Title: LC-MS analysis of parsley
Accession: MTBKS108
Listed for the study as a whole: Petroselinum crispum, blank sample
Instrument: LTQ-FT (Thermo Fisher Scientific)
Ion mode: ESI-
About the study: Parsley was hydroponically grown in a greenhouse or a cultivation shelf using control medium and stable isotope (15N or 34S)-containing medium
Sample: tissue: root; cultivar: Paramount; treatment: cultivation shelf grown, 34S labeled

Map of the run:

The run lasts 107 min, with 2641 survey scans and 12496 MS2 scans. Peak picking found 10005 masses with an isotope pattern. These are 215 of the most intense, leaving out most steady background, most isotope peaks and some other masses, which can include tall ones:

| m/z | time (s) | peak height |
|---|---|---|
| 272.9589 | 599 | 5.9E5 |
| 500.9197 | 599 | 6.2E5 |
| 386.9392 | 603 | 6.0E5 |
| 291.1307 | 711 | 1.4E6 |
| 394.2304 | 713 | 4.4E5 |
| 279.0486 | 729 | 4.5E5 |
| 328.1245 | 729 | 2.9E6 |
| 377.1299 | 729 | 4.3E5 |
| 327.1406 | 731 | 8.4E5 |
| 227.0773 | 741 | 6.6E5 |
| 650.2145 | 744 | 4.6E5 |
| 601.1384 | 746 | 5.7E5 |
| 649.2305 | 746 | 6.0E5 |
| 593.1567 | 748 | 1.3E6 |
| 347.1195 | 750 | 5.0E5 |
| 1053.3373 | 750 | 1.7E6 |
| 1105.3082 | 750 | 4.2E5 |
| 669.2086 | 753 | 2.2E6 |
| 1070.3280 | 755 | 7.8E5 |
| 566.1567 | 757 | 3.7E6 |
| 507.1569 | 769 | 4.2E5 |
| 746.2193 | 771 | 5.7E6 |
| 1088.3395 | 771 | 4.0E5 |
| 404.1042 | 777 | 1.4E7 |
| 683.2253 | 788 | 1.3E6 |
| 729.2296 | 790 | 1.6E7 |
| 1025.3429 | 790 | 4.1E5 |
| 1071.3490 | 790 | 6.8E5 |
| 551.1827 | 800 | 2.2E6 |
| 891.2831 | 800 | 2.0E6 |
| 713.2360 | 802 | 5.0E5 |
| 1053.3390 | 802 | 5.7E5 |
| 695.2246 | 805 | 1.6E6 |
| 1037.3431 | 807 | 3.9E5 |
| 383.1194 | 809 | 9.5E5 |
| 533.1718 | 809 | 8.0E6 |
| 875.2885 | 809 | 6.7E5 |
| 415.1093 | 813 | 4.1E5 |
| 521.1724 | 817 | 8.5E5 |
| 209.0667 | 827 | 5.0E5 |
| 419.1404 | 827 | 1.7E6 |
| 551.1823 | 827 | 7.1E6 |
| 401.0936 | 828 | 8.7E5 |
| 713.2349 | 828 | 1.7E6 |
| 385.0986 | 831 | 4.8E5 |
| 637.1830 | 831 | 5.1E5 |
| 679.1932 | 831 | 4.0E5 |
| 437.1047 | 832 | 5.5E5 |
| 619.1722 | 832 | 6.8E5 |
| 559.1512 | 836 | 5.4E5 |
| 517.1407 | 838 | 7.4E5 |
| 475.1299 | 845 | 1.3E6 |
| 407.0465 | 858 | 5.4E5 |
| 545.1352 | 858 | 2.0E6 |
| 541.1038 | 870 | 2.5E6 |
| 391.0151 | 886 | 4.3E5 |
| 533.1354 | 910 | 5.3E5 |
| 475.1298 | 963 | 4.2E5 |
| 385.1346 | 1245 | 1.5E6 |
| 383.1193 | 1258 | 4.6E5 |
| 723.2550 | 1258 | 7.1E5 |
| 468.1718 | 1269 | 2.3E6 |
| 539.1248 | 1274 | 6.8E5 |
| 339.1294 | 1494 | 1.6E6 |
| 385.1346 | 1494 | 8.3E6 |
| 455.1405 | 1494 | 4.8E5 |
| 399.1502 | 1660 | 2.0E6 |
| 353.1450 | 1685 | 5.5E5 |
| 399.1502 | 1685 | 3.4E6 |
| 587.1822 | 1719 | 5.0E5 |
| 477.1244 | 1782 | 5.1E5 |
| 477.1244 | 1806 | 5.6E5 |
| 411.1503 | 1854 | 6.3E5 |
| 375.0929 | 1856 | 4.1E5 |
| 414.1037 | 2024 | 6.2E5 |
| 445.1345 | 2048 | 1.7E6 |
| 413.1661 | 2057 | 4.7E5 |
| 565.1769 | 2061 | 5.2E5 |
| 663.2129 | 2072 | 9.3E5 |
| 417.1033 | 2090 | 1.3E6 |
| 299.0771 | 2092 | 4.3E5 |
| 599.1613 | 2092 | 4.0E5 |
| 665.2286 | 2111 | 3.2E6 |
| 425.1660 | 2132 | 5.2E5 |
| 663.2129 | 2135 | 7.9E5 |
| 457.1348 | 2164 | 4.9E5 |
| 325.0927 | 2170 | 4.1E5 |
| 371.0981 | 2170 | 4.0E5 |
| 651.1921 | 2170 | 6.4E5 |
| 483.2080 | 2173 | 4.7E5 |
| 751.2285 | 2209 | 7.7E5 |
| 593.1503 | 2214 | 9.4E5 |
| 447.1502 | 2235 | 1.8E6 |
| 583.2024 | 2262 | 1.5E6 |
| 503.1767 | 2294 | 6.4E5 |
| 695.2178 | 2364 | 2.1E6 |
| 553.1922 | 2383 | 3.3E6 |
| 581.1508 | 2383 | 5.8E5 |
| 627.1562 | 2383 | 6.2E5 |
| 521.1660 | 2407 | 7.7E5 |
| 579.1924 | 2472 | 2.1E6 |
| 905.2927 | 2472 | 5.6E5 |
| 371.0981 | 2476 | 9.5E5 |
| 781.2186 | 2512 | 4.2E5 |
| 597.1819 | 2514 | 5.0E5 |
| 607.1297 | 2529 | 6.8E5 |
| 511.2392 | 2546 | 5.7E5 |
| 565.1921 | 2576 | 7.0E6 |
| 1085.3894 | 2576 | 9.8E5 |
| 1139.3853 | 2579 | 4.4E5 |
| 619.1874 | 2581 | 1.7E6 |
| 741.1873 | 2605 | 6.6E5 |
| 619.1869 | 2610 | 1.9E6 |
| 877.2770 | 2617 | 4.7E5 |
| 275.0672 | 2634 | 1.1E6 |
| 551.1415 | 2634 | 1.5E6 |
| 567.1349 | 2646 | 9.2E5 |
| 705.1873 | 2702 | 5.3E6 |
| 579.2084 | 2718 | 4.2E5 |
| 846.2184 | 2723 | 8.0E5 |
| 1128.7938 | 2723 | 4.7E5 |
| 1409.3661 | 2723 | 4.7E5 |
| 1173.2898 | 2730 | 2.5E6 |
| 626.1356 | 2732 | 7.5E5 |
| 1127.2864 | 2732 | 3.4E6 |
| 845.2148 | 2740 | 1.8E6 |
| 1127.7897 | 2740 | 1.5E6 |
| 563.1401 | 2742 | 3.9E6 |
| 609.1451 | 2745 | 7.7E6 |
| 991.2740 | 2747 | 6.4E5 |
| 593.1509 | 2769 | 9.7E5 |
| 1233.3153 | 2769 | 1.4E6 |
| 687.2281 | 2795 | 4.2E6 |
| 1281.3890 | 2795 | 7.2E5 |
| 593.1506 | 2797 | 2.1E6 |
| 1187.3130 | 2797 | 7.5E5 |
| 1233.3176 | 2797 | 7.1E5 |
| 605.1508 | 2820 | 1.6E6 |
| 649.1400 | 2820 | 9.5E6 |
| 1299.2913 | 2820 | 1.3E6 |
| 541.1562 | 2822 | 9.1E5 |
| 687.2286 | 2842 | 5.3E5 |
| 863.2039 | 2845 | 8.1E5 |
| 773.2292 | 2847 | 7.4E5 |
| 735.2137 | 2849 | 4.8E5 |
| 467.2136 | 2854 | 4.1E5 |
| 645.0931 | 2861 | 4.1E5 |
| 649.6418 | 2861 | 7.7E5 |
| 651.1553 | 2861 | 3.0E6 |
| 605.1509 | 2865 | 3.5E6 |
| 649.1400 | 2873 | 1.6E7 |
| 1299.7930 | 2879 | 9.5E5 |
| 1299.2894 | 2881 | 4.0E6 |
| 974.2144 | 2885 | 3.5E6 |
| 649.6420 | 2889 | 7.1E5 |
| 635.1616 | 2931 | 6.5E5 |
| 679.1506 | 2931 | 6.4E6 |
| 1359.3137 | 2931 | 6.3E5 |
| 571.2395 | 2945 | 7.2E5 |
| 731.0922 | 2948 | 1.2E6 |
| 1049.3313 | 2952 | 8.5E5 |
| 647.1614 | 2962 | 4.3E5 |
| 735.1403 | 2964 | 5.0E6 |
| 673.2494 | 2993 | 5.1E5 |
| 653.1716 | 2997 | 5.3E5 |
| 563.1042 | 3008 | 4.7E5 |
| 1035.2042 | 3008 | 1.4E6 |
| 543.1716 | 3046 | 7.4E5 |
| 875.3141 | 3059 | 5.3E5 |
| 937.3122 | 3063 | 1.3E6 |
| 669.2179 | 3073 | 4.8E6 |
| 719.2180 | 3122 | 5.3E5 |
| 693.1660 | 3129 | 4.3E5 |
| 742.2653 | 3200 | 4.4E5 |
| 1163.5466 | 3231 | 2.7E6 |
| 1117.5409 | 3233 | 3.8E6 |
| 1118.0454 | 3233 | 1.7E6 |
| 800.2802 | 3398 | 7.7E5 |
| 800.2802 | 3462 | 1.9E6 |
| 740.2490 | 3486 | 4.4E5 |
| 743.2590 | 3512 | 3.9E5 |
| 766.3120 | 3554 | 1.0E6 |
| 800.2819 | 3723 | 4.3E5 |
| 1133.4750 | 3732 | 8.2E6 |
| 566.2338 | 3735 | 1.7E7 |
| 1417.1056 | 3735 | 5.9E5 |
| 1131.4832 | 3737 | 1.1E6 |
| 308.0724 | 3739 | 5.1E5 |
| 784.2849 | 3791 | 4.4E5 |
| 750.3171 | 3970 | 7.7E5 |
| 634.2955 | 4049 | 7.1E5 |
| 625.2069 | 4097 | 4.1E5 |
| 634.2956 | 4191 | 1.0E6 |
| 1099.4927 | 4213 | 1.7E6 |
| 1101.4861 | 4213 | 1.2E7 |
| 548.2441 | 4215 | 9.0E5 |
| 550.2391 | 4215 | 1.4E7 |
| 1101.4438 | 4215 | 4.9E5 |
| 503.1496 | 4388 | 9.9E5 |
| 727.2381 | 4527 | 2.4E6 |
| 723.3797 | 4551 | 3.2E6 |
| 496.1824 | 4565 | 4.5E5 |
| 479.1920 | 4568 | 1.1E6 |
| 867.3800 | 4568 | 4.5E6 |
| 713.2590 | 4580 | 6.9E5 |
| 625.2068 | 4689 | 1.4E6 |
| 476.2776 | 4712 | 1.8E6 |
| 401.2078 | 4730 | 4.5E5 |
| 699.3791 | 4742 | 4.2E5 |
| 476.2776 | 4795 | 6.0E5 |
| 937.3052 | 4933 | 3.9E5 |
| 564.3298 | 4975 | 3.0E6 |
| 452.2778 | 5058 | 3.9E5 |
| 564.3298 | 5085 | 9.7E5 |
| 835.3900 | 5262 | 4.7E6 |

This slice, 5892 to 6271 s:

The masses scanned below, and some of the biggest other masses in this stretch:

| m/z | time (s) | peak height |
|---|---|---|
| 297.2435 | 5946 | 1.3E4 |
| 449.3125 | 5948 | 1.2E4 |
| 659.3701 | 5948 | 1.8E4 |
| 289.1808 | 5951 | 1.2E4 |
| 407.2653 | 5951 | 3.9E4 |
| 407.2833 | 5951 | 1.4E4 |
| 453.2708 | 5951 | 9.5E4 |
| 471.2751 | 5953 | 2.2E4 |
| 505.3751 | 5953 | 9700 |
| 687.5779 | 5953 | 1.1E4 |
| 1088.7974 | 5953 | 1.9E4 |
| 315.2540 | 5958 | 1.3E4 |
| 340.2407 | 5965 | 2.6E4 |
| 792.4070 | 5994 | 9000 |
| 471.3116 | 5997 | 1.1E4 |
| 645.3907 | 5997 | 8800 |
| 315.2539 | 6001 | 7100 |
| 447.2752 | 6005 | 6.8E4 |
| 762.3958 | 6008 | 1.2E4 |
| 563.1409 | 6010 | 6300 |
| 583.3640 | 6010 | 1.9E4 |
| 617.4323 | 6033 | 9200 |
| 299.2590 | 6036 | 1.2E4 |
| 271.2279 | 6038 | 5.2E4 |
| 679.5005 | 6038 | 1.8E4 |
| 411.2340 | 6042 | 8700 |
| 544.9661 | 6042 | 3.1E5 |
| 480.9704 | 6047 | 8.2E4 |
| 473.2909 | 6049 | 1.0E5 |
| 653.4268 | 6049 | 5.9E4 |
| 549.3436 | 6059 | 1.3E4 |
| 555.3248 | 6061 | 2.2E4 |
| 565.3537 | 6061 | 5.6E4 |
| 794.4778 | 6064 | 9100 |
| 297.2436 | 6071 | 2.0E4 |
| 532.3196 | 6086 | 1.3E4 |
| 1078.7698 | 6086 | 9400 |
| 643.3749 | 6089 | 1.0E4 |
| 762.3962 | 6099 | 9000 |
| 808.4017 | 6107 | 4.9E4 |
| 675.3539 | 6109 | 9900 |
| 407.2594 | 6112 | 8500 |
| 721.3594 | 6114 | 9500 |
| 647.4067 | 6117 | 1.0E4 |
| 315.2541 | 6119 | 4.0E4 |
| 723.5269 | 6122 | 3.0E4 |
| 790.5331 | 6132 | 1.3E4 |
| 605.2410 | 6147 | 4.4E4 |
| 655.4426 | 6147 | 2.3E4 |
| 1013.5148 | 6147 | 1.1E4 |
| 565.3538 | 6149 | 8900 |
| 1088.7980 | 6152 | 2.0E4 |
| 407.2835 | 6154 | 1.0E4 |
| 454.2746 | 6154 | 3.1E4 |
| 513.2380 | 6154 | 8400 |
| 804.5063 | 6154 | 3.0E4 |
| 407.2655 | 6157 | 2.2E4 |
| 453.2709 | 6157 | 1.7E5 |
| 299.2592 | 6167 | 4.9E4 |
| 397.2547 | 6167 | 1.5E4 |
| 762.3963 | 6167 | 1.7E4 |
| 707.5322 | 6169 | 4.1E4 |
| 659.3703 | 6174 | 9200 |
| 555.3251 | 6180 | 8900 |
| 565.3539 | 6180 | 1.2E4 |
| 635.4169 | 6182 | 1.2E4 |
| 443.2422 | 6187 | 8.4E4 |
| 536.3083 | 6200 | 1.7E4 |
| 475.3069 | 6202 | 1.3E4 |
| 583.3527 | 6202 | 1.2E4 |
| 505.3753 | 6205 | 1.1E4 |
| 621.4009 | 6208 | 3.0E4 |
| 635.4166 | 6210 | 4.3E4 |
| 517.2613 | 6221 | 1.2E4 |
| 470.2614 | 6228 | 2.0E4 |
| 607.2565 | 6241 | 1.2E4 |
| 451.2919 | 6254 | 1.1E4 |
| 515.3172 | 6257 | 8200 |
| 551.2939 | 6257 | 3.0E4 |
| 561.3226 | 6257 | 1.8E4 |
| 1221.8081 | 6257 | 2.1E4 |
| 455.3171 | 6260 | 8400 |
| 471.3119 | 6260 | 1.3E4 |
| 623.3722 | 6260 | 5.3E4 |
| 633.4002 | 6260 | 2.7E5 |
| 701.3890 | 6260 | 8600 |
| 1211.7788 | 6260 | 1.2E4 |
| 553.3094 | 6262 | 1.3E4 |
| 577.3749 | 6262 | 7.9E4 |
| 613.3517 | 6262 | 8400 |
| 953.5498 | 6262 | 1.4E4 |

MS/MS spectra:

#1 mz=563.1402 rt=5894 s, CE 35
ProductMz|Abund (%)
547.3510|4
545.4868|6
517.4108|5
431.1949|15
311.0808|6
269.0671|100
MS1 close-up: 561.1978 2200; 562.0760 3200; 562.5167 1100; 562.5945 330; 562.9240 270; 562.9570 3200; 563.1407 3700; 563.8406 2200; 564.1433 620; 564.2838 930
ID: Likely formula C26H28O14 ([M-H]-, ion C26H27O14-). This scan alone may not settle the call. (p = 0.74) The spectrum may be mixed.
Assigned peaks:
  269.0671 C12H13O7-

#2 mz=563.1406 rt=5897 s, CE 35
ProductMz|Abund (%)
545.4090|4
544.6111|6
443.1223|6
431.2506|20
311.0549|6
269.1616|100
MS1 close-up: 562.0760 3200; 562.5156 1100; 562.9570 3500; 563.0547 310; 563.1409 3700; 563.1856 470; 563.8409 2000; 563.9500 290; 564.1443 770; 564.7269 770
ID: Ion formula C26H27O14-; adduct and structure open. This scan alone may not settle the call. The spectrum may be mixed.

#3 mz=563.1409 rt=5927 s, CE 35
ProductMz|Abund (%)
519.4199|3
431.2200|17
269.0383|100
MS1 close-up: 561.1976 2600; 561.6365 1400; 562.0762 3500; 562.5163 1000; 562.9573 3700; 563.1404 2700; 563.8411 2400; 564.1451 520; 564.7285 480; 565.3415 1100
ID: Ion formula C26H27O14-; adduct and structure open. This scan alone may not settle the call. The spectrum may be mixed.

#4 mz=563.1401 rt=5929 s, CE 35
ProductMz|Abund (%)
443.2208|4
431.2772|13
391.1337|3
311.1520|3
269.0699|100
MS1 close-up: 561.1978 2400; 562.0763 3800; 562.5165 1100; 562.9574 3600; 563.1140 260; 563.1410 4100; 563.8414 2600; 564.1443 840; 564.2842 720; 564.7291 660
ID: Ion formula C26H27O14-; adduct and structure open. This scan alone may not settle the call. Some main peaks are unassigned, so the spectrum may be mixed. The spectrum may be mixed.

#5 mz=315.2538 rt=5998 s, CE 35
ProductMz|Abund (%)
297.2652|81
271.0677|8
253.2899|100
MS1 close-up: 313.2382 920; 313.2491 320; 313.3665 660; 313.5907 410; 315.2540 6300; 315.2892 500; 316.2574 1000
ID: Tentative composition C18H35O4-. Some main peaks are unassigned, so the spectrum may be mixed.

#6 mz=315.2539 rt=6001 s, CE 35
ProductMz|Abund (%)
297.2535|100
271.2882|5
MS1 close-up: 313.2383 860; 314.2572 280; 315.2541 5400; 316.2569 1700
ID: Tentative composition C18H35O4-. This scan alone may not settle the call. Some main peaks are unassigned, so the spectrum may be mixed.

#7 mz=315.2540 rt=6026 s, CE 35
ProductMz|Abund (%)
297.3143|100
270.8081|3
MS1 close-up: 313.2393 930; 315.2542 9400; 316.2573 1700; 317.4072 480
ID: Ion formula C18H35O4-; adduct and structure open. Some main peaks are unassigned, so the spectrum may be mixed.

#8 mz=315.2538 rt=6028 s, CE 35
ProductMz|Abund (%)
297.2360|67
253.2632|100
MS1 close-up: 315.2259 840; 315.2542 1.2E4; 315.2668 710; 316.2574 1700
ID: Tentative composition C18H35O4-. Some main peaks are unassigned, so the spectrum may be mixed.

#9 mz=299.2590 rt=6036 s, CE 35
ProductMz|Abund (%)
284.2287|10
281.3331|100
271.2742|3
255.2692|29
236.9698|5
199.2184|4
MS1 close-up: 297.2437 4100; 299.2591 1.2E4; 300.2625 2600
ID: Tentative composition C18H35O3-. This scan alone may not settle the call. Some main peaks are unassigned, so the spectrum may be mixed.

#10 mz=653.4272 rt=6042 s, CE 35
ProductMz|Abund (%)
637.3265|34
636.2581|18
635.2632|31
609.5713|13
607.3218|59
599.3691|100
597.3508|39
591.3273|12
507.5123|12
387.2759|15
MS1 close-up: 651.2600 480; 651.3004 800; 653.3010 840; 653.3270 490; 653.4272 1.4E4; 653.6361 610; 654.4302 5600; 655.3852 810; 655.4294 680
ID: Tentative composition C36H61O10-. Some main peaks are unassigned, so the spectrum may be mixed.

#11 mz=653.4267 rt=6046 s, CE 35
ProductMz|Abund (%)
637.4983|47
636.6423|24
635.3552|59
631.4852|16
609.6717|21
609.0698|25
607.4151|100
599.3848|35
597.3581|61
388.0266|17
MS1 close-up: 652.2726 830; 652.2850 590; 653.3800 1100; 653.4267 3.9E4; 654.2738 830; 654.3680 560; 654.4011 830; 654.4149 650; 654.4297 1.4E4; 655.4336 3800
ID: Tentative composition C36H61O10-. Some main peaks are unassigned, so the spectrum may be mixed.

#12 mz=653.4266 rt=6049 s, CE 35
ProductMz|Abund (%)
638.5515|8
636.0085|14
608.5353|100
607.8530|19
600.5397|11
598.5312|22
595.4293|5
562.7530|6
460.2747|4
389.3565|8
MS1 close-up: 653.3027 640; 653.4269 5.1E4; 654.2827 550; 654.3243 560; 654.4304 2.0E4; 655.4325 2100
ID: Tentative composition C36H61O10-. Some main peaks are unassigned, so the spectrum may be mixed.

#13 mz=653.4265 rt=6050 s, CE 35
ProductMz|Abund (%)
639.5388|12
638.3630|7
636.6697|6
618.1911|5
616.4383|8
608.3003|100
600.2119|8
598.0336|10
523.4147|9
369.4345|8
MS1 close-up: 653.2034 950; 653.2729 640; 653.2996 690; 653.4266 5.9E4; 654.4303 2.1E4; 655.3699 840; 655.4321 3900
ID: Tentative composition C36H61O10-. This scan alone may not settle the call. Some main peaks are unassigned, so the spectrum may be mixed.

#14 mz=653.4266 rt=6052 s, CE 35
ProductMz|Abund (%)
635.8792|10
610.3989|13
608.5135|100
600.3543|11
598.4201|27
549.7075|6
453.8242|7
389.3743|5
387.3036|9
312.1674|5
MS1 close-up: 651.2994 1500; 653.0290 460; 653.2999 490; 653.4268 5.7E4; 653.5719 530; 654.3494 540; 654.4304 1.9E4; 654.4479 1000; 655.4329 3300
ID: Tentative composition C36H61O10-. This scan alone may not settle the call. Some main peaks are unassigned, so the spectrum may be mixed.

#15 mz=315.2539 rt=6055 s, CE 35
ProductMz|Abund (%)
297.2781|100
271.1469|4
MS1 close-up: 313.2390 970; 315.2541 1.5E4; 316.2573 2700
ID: Tentative composition C18H35O4-. Some main peaks are unassigned, so the spectrum may be mixed.

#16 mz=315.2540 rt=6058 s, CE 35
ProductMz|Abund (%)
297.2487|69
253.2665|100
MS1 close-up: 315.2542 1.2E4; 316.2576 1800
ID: Tentative composition C18H35O4-. Some main peaks are unassigned, so the spectrum may be mixed.

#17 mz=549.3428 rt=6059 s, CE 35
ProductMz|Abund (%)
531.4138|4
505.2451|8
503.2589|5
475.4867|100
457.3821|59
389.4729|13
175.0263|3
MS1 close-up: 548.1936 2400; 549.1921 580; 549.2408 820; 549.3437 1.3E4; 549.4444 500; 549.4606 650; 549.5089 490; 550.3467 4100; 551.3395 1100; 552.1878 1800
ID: Tentative composition C31H49O8-. Some main peaks are unassigned, so the spectrum may be mixed.

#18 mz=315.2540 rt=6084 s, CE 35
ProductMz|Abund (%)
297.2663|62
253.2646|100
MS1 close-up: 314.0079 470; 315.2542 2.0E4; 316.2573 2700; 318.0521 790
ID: Tentative composition C18H35O4-. Some main peaks are unassigned, so the spectrum may be mixed.

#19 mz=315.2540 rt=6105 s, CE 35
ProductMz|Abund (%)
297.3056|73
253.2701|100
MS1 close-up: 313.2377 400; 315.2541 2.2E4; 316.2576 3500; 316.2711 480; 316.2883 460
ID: Tentative composition C18H35O4-. Some main peaks are unassigned, so the spectrum may be mixed.

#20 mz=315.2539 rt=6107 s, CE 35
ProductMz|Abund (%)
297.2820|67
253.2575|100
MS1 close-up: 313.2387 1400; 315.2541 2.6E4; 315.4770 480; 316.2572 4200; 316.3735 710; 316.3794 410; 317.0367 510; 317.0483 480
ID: Tentative composition C18H35O4-. Some main peaks are unassigned, so the spectrum may be mixed.

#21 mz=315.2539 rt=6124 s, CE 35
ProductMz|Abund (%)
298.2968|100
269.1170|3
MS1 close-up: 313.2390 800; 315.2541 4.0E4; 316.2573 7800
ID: Tentative composition C18H35O4-. Some main peaks are unassigned, so the spectrum may be mixed.

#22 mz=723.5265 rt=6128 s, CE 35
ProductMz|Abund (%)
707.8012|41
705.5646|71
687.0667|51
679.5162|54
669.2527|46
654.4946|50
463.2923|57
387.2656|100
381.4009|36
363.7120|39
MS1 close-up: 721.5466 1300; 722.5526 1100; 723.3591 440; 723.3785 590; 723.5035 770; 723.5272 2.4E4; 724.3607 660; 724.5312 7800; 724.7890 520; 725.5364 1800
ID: No formula scored well. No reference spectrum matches.

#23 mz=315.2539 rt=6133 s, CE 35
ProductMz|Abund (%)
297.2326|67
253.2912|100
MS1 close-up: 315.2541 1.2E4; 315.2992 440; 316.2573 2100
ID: Tentative composition C18H35O4-. Some main peaks are unassigned, so the spectrum may be mixed.

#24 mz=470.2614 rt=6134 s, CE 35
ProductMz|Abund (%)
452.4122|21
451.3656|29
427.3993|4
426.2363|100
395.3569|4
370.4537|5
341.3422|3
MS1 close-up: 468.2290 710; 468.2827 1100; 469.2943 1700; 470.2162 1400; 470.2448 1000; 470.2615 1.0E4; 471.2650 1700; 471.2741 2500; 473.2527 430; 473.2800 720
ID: Tentative formulas, best first: C19H41N3O8P-, score 0.30; C20H40NO11-, score 0.10. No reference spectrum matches.

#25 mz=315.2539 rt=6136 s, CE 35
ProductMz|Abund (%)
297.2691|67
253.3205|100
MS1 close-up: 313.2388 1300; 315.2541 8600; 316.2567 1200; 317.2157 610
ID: Tentative composition C18H35O4-. Some main peaks are unassigned, so the spectrum may be mixed.

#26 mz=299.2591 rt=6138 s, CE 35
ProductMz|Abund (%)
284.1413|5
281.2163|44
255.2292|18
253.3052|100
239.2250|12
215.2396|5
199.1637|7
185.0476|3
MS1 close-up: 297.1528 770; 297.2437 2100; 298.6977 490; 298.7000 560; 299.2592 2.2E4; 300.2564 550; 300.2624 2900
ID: Tentative composition C18H35O3-. Some main peaks are unassigned, so the spectrum may be mixed.

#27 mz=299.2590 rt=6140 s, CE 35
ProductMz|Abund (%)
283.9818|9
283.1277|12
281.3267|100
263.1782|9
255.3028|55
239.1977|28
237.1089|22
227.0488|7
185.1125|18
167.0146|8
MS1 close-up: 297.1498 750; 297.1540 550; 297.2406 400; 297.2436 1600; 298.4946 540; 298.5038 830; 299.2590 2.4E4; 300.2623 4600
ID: Tentative composition C18H35O3-. Some main peaks are unassigned, so the spectrum may be mixed.

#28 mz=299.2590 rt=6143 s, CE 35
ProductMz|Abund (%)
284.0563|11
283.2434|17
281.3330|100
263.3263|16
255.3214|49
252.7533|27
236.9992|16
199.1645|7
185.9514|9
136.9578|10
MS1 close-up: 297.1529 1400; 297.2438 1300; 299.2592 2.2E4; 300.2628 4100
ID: Tentative composition C18H35O3-. Some main peaks are unassigned, so the spectrum may be mixed.

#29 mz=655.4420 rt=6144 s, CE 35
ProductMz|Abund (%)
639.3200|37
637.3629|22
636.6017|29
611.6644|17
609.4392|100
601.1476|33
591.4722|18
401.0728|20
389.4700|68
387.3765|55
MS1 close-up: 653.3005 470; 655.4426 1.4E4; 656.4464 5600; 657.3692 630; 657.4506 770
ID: Ion formula C36H63O10-; adduct and structure open. Some main peaks are unassigned, so the spectrum may be mixed.

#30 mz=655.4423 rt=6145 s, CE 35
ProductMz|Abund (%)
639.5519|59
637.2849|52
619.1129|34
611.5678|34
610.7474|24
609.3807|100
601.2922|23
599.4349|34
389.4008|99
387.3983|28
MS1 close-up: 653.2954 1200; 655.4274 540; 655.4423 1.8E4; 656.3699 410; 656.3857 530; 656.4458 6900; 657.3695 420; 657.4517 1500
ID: Ion formula C36H63O10-; adduct and structure open. This scan alone may not settle the call. Some main peaks are unassigned, so the spectrum may be mixed.

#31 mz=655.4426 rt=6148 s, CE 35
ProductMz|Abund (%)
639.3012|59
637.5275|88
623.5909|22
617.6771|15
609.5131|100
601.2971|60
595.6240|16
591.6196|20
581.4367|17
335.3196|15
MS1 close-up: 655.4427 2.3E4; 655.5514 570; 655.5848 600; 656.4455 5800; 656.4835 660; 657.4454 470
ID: Ion formula C36H63O10-; adduct and structure open. This scan alone may not settle the call. Some main peaks are unassigned, so the spectrum may be mixed.

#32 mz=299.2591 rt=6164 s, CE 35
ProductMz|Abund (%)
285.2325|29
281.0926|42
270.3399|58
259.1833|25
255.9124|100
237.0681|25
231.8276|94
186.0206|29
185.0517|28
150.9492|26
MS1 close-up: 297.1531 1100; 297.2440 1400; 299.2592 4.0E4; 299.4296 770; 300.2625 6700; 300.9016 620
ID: Tentative composition C18H35O3-. Some main peaks are unassigned, so the spectrum may be mixed.

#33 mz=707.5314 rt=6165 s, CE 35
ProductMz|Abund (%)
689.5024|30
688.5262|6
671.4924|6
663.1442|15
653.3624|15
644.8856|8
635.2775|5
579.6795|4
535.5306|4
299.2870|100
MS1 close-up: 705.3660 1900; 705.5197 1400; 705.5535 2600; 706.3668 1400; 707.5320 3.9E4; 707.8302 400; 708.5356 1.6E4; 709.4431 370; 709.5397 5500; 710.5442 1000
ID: Tentative formulas, best first: C37H76N2O8P-, score 0.10. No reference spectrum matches.

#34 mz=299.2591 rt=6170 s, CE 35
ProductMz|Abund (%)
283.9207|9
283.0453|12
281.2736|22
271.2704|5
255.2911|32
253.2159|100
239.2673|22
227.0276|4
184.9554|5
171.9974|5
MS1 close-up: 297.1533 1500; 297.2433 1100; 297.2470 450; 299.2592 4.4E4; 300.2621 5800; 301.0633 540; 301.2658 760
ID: Tentative composition C18H35O3-.

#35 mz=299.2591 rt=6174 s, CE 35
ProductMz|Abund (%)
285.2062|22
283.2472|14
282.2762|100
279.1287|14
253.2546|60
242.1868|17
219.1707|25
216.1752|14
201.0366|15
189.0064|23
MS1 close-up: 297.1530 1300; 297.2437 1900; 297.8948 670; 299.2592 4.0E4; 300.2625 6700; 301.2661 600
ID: Tentative composition C18H35O3-. Some main peaks are unassigned, so the spectrum may be mixed.

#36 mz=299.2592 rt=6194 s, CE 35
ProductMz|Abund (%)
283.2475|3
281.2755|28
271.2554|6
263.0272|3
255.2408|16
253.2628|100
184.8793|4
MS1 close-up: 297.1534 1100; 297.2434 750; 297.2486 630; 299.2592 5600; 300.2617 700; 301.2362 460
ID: Tentative composition C18H35O3-. Some main peaks are unassigned, so the spectrum may be mixed.

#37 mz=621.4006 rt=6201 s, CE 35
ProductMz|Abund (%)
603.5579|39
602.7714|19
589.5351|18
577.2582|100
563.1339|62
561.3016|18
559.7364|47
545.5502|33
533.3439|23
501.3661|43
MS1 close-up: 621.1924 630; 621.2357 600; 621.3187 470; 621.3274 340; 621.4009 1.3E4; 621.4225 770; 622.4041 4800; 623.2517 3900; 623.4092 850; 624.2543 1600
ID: Tentative composition C35H57O9-. Some main peaks are unassigned, so the spectrum may be mixed.

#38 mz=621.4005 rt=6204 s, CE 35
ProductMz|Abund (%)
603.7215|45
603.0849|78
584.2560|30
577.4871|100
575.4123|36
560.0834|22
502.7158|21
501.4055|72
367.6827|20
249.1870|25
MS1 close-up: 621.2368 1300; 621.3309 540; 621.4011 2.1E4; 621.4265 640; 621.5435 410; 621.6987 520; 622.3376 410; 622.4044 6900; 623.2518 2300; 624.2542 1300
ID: Tentative composition C35H57O9-. Some main peaks are unassigned, so the spectrum may be mixed.

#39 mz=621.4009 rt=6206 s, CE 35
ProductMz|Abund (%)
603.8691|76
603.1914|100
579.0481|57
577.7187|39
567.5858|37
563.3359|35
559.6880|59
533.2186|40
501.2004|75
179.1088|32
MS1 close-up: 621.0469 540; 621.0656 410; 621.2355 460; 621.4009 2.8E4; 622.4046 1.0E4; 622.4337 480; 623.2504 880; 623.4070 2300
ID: Tentative composition C35H57O9-. Some main peaks are unassigned, so the spectrum may be mixed.

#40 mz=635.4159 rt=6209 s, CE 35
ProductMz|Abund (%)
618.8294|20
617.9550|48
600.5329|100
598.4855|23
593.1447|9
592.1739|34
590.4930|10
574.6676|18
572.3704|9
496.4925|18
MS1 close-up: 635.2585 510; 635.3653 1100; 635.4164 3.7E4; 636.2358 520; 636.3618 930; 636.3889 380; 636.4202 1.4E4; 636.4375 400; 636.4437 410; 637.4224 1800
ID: Tentative composition C36H59O9-. Some main peaks are unassigned, so the spectrum may be mixed.

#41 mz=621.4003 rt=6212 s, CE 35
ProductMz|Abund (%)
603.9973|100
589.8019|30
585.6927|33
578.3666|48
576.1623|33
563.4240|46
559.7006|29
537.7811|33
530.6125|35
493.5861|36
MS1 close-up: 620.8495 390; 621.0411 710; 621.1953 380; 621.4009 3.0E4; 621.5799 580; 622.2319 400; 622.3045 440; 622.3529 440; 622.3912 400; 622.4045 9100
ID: Tentative composition C35H57O9-. This scan alone may not settle the call. Some main peaks are unassigned, so the spectrum may be mixed.

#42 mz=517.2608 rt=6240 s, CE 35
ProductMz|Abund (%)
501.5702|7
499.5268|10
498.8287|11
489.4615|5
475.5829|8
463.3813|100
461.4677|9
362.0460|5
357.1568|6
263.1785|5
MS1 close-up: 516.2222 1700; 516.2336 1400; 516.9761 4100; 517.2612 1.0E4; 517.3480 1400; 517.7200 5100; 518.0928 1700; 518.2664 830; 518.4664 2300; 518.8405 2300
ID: Tentative composition C29H38FO7-. Some main peaks are unassigned, so the spectrum may be mixed. The spectrum may be mixed.

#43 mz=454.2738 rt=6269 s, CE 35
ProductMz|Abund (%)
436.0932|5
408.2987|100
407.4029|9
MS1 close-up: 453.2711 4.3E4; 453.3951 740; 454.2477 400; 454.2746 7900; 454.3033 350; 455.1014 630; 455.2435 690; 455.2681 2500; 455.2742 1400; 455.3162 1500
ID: Tentative formulas, best first: C23H40N3O4S-, score 0.11. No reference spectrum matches.

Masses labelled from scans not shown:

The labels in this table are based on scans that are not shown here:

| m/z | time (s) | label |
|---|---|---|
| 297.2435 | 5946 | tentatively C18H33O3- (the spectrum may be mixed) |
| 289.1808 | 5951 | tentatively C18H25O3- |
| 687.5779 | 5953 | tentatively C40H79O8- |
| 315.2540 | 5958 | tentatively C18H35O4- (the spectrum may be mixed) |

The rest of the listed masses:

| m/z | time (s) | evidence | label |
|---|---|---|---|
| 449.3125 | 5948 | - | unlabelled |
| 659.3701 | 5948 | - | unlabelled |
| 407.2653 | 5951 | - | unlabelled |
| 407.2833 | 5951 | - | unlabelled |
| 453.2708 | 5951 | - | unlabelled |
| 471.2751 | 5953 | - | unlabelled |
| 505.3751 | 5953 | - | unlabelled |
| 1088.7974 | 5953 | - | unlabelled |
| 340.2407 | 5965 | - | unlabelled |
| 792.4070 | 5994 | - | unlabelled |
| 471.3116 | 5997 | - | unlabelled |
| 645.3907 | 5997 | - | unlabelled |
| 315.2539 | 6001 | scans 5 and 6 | tentatively C18H35O4- (the spectrum may be mixed) |
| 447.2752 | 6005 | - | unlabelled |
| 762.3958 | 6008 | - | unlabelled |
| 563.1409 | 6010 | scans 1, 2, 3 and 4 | probably C26H28O14 [M-H]- (the spectrum may be mixed) |
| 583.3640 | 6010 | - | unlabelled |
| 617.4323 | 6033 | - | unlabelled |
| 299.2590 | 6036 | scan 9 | tentatively C18H35O3- (the spectrum may be mixed) |
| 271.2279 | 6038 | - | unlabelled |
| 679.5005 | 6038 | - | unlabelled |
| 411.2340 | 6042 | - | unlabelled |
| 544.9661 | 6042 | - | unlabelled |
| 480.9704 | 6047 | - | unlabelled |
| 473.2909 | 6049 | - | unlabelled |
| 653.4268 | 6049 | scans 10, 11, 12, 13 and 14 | tentatively C36H61O10- (the spectrum may be mixed) |
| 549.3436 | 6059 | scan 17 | tentatively C31H49O8- (the spectrum may be mixed) |
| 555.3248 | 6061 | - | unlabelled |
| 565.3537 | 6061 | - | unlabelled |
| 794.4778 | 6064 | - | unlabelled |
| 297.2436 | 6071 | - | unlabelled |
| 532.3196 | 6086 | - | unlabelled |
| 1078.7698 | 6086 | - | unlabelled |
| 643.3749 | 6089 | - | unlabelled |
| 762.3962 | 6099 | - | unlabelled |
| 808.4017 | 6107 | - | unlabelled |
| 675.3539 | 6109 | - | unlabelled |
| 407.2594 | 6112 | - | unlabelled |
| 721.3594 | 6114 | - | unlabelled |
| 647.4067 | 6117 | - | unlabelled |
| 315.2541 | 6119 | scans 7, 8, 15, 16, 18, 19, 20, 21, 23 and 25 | probably C18H35O4- (the spectrum may be mixed) |
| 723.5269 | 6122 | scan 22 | unlabelled |
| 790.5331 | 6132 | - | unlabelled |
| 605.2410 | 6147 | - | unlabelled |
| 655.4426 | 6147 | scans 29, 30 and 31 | probably C36H63O10- (the spectrum may be mixed) |
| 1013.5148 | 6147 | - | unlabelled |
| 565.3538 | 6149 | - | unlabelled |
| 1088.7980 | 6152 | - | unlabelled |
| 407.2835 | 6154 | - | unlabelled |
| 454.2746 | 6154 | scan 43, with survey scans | probably an isotope peak of 453.2709 |
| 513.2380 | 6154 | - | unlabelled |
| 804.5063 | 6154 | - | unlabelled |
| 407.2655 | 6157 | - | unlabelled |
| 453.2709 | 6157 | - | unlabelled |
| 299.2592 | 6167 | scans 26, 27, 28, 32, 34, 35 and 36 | tentatively C18H35O3- (the spectrum may be mixed) |
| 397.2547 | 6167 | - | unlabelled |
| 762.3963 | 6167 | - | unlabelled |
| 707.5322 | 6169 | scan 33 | unlabelled |
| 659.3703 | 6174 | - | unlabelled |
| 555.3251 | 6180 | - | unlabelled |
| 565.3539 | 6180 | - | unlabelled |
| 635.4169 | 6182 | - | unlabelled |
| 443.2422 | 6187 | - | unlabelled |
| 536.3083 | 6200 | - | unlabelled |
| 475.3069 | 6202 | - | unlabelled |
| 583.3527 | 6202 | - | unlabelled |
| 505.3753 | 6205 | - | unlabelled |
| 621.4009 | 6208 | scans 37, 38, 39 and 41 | tentatively C35H57O9- (the spectrum may be mixed) |
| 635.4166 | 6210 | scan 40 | tentatively C36H59O9- (the spectrum may be mixed) |
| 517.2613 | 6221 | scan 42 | tentatively C29H38FO7- (the spectrum may be mixed) |
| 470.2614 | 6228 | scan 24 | unlabelled |
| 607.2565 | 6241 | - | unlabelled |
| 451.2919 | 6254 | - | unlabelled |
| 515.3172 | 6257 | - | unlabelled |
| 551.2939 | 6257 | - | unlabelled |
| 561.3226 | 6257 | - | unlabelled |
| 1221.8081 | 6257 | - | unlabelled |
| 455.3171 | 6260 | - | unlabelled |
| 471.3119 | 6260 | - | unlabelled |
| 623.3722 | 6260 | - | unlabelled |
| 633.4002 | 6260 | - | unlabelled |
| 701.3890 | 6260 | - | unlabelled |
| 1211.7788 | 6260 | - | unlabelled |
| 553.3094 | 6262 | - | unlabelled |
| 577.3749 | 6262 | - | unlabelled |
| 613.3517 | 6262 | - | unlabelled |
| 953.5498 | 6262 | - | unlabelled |